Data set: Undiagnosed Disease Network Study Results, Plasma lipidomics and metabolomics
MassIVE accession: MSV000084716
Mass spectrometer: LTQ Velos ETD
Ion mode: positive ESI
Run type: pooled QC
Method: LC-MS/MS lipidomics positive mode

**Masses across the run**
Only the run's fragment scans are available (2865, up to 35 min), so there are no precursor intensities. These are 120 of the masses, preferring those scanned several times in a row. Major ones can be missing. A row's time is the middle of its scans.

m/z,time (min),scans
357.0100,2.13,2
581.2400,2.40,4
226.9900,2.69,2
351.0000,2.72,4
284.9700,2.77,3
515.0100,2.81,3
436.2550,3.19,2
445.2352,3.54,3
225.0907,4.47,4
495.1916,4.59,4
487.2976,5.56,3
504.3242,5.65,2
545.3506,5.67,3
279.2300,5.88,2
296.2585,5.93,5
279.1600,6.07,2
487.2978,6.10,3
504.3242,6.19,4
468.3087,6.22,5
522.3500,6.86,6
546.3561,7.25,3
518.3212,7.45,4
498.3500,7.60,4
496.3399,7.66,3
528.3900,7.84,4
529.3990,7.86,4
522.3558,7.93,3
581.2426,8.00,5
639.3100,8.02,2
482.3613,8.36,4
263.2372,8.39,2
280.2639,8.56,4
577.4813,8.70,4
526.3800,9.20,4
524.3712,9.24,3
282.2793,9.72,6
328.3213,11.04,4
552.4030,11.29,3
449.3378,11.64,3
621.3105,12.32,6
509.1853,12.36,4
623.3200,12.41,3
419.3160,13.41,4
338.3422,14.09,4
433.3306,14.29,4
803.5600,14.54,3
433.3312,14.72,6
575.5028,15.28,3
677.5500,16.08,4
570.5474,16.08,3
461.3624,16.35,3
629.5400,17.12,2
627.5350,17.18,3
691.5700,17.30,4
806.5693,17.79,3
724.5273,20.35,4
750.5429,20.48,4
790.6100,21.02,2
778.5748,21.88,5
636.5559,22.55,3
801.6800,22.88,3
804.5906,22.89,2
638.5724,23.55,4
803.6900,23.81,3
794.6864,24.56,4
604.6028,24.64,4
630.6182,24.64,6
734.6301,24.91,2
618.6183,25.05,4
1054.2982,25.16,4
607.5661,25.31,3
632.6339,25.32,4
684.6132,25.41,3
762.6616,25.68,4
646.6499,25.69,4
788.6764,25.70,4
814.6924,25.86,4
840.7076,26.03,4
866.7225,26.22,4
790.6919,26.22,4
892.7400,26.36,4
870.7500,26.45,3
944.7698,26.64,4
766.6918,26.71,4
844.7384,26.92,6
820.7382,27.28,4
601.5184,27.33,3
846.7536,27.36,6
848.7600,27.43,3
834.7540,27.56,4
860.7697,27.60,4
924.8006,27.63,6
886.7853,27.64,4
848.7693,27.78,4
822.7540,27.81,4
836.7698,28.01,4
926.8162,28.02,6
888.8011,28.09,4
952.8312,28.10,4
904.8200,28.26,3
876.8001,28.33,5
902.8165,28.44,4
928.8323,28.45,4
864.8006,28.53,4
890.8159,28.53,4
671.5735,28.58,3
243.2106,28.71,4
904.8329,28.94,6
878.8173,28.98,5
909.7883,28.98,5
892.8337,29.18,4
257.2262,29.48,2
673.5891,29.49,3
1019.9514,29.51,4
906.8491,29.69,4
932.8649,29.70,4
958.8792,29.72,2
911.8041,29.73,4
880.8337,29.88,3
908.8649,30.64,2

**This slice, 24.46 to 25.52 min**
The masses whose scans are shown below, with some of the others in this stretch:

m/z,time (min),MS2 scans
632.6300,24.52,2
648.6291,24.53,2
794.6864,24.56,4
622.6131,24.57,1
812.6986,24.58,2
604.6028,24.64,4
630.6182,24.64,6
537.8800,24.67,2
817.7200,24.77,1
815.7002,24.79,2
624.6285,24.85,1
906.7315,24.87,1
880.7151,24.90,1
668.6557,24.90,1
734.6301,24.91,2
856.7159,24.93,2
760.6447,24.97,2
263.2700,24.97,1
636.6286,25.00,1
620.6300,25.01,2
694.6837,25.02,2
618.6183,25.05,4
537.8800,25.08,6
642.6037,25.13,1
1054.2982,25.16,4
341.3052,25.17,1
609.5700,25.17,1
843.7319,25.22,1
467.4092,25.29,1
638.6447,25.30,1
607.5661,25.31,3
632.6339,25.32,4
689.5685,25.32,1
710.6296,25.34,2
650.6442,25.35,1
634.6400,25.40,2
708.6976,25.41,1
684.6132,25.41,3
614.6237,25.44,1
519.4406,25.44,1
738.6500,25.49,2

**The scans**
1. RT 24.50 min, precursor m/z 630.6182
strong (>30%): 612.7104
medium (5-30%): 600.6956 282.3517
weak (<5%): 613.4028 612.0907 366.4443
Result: Composition C42H80NO2+; not identified further. This scan alone may not settle the call. Much of the strong signal is not assigned to this ion.

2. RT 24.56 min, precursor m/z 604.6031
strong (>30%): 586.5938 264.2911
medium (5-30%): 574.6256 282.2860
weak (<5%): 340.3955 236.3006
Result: C40H78NO2+; most likely C40H79NO3 as [M+H-H2O]+. No structure assigned. (p = 0.89).
Ranked candidates for C40H77NO2 [M+H]+: N-[(E,2S,3R)-3-hydroxyoctadec-4-en-2-yl]docos-13-enamide, CCCCCCCCC=CCCCCCCCCCCCC(=O)NC(C)C(O)C=CCCCCCCCCCCCCC: 0.15; not listed: 0.85
Peaks: m/z 586.5938 C40H76NO+ loss of H2O; m/z 340.3955 C23H50N+

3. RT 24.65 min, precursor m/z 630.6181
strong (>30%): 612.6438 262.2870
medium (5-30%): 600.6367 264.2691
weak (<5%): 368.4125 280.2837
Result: Ion formula probably C42H80NO2+. This scan alone may not settle the call. Much of the strong signal is not assigned to this ion.

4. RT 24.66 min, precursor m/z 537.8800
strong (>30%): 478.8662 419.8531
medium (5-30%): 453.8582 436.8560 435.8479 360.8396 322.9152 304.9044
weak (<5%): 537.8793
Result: Likely inorganic or metal-containing ion. (p = 0.80)

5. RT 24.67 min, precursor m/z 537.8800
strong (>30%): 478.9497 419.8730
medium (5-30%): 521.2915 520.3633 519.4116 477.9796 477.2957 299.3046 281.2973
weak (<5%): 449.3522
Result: Likely inorganic or metal-containing ion. This scan alone may not settle the call. (p = 0.78)

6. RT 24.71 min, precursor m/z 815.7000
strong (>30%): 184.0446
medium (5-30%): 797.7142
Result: C47H96N2O6P+; most likely C47H95N2O6P as [M+H]+. No structure assigned. This scan alone may not settle the call. (p = 0.83)

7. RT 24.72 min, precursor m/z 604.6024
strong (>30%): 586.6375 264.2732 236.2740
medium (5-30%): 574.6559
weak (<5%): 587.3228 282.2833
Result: Ion formula probably C40H78NO2+. Much of the strong signal is not assigned to this ion.

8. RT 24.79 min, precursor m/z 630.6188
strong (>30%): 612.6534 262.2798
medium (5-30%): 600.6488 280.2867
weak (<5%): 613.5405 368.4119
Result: Composition C42H80NO2+; not identified further. This scan alone may not settle the call. Much of the strong signal is not assigned to this ion.

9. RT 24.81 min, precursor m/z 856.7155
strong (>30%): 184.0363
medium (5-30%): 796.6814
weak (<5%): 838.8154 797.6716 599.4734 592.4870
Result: Tentatively the lipid PC O-42:2 (C50H98NO7P, [M+H]+). This scan alone may not settle the call. (p = 0.68).
Peaks: m/z 184.0363 C4H11NO5P+

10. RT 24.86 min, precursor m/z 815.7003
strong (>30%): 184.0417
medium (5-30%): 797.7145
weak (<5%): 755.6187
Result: Composition C47H96N2O6P+; not identified further. This scan alone may not settle the call. Much of the strong signal is not assigned to this ion.

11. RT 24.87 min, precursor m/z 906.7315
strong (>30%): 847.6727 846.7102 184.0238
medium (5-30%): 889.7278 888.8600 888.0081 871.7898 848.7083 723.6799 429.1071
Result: Ion formula probably C54H101NO7P+. This scan alone may not settle the call.

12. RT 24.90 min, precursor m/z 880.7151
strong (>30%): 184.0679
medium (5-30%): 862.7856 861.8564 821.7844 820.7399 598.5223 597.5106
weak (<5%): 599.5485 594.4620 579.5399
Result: Ion formula probably C52H99NO7P+.

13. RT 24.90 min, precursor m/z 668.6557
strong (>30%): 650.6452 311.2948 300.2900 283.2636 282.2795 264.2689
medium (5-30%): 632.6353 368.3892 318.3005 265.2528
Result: Probably Cer 42:0;O3, C42H85NO4, as [M+H]+. (p = 0.71).
Peaks: m/z 650.6452 C42H84NO3+ loss of H2O; m/z 632.6353 C42H82NO2+ loss of 2 H2O; m/z 368.3892 C24H50NO+; m/z 318.3005 C18H40NO3+; m/z 311.2948 C20H39O2+; m/z 300.2900 C18H38NO2+; m/z 283.2636 C18H35O2+; m/z 282.2795 C18H36NO+; m/z 265.2528 C18H33O+; m/z 264.2689 C18H34N+

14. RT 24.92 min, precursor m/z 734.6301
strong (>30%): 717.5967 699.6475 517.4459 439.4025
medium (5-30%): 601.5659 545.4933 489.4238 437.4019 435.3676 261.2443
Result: Ion formula probably C45H84NO6+. This scan alone may not settle the call. (p = 0.77).
Peaks: m/z 545.4933 C36H65O3+; m/z 517.4459 C30H61O6+; m/z 435.3676 C24H51O6+

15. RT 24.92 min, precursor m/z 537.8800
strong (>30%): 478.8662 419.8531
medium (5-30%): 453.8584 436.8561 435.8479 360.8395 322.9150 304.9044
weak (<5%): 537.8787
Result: Likely inorganic or metal-containing ion. (p = 0.80)

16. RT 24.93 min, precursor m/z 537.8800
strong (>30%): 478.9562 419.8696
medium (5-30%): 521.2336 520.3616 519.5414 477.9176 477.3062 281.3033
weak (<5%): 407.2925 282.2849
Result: Likely inorganic or metal-containing ion. This scan alone may not settle the call. (p = 0.78)

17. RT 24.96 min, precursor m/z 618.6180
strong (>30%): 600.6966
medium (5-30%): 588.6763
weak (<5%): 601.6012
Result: Likely inorganic or metal-containing ion. This scan alone may not settle the call. (p = 0.78)

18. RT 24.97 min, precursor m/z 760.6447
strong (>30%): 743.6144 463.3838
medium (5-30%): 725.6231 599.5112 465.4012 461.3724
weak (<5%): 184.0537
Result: Composition C47H86NO6+; not identified further. This scan alone may not settle the call.

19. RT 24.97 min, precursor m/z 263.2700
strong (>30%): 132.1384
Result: Ion formula probably C14H35N2O2+. (p = 0.74).
Peaks: m/z 132.1384 C7H18NO+

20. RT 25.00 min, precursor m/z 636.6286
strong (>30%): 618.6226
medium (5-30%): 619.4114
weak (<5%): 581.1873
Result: Composition C41H82NO3+; not identified further. This scan alone may not settle the call.

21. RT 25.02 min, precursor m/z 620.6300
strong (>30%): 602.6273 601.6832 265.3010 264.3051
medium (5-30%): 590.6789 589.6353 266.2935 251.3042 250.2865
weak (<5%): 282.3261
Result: Likely inorganic or metal-containing ion. This scan alone may not settle the call. (p = 0.78)

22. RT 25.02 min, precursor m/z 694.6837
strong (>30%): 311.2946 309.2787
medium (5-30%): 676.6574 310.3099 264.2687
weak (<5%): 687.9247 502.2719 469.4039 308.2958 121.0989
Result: Candidate ion formulas, none certain: C43H88N3O3+, score 0.13. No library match.

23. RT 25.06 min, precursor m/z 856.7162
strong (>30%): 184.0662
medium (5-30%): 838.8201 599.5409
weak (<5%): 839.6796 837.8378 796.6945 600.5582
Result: Ion formula probably C50H99NO7P+. This scan alone may not settle the call.

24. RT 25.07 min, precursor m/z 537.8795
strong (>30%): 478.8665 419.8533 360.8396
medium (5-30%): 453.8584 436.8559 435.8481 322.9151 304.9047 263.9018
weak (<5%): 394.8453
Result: Likely inorganic or metal-containing ion. (p = 0.80)

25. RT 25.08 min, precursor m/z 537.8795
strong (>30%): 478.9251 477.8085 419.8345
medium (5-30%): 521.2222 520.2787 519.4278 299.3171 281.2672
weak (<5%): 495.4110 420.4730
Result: Likely inorganic or metal-containing ion. This scan alone may not settle the call. (p = 0.78)

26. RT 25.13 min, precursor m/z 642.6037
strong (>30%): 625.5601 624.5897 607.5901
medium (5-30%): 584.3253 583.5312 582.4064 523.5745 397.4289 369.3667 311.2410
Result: Composition C39H80NO5+; not identified further.

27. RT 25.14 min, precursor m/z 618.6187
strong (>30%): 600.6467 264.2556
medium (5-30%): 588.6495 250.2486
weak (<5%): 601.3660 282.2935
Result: Likely inorganic or metal-containing ion. (p = 0.80)

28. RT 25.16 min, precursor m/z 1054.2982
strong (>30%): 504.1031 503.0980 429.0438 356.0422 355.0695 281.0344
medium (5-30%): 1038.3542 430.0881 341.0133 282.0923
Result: Likely siloxane background ion. This scan alone may not settle the call. (p = 0.93)

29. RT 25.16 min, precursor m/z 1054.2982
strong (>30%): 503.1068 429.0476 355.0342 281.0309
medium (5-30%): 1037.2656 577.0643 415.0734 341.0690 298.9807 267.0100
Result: Likely siloxane background ion. This scan alone may not settle the call. (p = 0.93)

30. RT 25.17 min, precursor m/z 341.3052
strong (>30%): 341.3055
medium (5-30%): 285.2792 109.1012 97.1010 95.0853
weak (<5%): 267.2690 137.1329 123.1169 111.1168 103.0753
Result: Tentatively the lipid MG 18:0 (C21H42O4, [M+H-H2O]+). (p = 0.53).
Peaks: m/z 341.3055 C21H41O3+ (precursor); m/z 285.2792 C18H37O2+ loss of C3H4O; m/z 267.2690 C18H35O+ loss of C3H6O2; m/z 137.1329 C10H17+; m/z 123.1169 C9H15+; m/z 111.1168 C8H15+; m/z 109.1012 C8H13+; m/z 103.0753 C5H11O2+; m/z 97.1010 C7H13+; m/z 95.0853 C7H11+

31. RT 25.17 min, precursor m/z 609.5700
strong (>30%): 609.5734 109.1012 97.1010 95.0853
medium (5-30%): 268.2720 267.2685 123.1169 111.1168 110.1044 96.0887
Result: Ion formula probably C39H75O4+. What was isolated is the M+2 isotope of that ion. (p = 0.58)

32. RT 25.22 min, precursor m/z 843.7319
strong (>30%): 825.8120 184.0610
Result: Composition C49H100N2O6P+; not identified further. This scan alone may not settle the call.

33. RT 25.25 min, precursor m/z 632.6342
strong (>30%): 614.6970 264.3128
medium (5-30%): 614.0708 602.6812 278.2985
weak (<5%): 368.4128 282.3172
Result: Likely inorganic or metal-containing ion. (p = 0.80)

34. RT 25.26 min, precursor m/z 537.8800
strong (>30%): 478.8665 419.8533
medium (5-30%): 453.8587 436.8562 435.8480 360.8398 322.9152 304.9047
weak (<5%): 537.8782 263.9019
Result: Likely inorganic or metal-containing ion. (p = 0.80)

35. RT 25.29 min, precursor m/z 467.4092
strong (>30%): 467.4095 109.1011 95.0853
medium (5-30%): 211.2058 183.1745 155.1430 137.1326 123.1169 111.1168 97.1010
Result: Ion formula probably C29H55O4+. (p = 0.66). Likely class: Glycerolipids.
Peaks: m/z 467.4095 C29H55O4+ (precursor); m/z 211.2058 C14H27O+; m/z 183.1745 C12H23O+; m/z 155.1430 C10H19O+; m/z 137.1326 C10H17+; m/z 123.1169 C9H15+; m/z 111.1168 C8H15+; m/z 109.1011 C8H13+; m/z 97.1010 C7H13+; m/z 95.0853 C7H11+

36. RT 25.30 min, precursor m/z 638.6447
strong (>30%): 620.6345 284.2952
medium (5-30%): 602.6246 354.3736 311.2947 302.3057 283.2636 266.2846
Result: Probably Cer 41:0;O2, C41H83NO3, as [M+H]+. (p = 0.82).
Peaks: m/z 620.6345 C41H82NO2+ loss of H2O; m/z 602.6246 C41H80NO+ loss of 2 H2O; m/z 354.3736 C23H48NO+; m/z 311.2947 C20H39O2+; m/z 302.3057 C18H40NO2+; m/z 284.2952 C18H38NO+; m/z 283.2636 C18H35O2+; m/z 266.2846 C18H36N+

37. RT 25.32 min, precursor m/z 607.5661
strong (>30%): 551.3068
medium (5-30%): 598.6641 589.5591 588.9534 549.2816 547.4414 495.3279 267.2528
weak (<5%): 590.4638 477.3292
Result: Composition C39H75O4+; not identified further. This scan alone may not settle the call.

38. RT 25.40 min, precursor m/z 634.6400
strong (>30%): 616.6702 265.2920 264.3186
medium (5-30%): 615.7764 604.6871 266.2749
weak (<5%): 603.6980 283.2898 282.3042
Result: Ion formula probably C42H82NO2+. What was isolated is the M+2 isotope of that ion.

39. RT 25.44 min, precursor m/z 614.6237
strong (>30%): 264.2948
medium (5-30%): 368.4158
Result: Ion formula probably C42H80NO+. Another ion of the same compound would help confirm this. Much of the strong signal is not assigned to this ion.

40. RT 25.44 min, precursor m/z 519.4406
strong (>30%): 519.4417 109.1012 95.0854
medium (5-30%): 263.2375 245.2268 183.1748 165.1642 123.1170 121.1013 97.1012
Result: Composition C33H59O4+; not identified further. (p = 0.94). Likely class: Glycerolipids.
Peaks: m/z 519.4417 C33H59O4+ (precursor); m/z 263.2375 C18H31O+; m/z 245.2268 C18H29+; m/z 183.1748 C12H23O+; m/z 165.1642 C12H21+; m/z 123.1170 C9H15+; m/z 121.1013 C9H13+; m/z 109.1012 C8H13+; m/z 97.1012 C7H13+; m/z 95.0854 C7H11+

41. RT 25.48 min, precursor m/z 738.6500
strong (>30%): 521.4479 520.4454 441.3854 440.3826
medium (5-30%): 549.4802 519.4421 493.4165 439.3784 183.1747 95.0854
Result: By mass alone: 95.0854 C7H11+. No formula scored well. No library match.

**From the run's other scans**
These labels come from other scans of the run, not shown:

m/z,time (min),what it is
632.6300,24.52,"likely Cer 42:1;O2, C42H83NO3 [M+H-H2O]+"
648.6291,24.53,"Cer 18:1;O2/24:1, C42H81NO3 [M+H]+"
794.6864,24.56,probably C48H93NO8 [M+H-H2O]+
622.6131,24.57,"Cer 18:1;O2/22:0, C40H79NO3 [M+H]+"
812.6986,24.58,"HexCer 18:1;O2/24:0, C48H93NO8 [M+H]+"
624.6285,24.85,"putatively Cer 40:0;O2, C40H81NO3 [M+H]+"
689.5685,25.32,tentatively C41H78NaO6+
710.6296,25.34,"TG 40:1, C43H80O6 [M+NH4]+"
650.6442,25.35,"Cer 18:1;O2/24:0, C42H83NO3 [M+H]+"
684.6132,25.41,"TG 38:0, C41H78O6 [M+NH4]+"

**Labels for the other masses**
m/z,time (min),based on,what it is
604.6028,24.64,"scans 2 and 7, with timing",probably [M+H-H2O]+ of the molecule that gives 622.6131 (Cer 18:1;O2/22:0)
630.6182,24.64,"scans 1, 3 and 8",probably C42H80NO2+ (the spectrum may be mixed)
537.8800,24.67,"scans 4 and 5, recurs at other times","probably an inorganic or metal-containing ion (perhaps background, or a peak's tail)"
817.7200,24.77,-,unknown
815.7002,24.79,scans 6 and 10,probably C47H95N2O6P [M+H]+
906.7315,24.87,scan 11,tentatively C54H101NO7P+
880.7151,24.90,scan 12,tentatively C52H99NO7P+
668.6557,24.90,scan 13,"likely Cer 42:0;O3, C42H85NO4 [M+H]+"
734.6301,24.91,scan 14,tentatively C45H84NO6+
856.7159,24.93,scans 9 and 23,"tentatively PC O-42:2, C50H98NO7P [M+H]+"
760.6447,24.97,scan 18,probably C47H86NO6+
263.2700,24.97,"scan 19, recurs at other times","tentatively C14H35N2O2+ (perhaps background, or a peak's tail)"
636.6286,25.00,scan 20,probably C41H82NO3+
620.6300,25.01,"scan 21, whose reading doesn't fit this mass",unknown
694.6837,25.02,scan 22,unknown
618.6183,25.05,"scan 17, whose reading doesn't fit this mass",unknown
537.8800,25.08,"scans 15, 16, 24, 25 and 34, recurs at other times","probably an inorganic or metal-containing ion (perhaps background, or a peak's tail)"
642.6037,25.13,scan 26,probably C39H80NO5+
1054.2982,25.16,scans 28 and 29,probably a siloxane background ion
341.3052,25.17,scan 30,"tentatively MG 18:0, C21H42O4 [M+H-H2O]+"
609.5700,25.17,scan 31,perhaps an isotope peak of C39H75O4+
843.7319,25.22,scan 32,probably C49H100N2O6P+
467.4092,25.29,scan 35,tentatively C29H55O4+
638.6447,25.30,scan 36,"likely Cer 41:0;O2, C41H83NO3 [M+H]+"
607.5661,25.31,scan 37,probably C39H75O4+
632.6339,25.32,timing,probably [M+H-H2O]+ of the molecule that gives 650.6442 (Cer 18:1;O2/24:0)
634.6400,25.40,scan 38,perhaps an isotope peak of C42H82NO2+
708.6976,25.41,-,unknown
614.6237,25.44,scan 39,tentatively C42H80NO+ (the spectrum may be mixed)
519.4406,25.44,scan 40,C33H59O4+
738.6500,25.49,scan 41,unknown

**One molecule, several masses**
- At 24.57 min, 2 masses probably come from one molecule, Cer 18:1;O2/22:0 (C40H79NO3): 622.6131 [M+H]+ and 604.6028 [M+H-H2O]+.
- At 25.35 min, 2 masses probably come from one molecule, Cer 18:1;O2/24:0 (C42H83NO3): 650.6442 [M+H]+ and 632.6339 [M+H-H2O]+.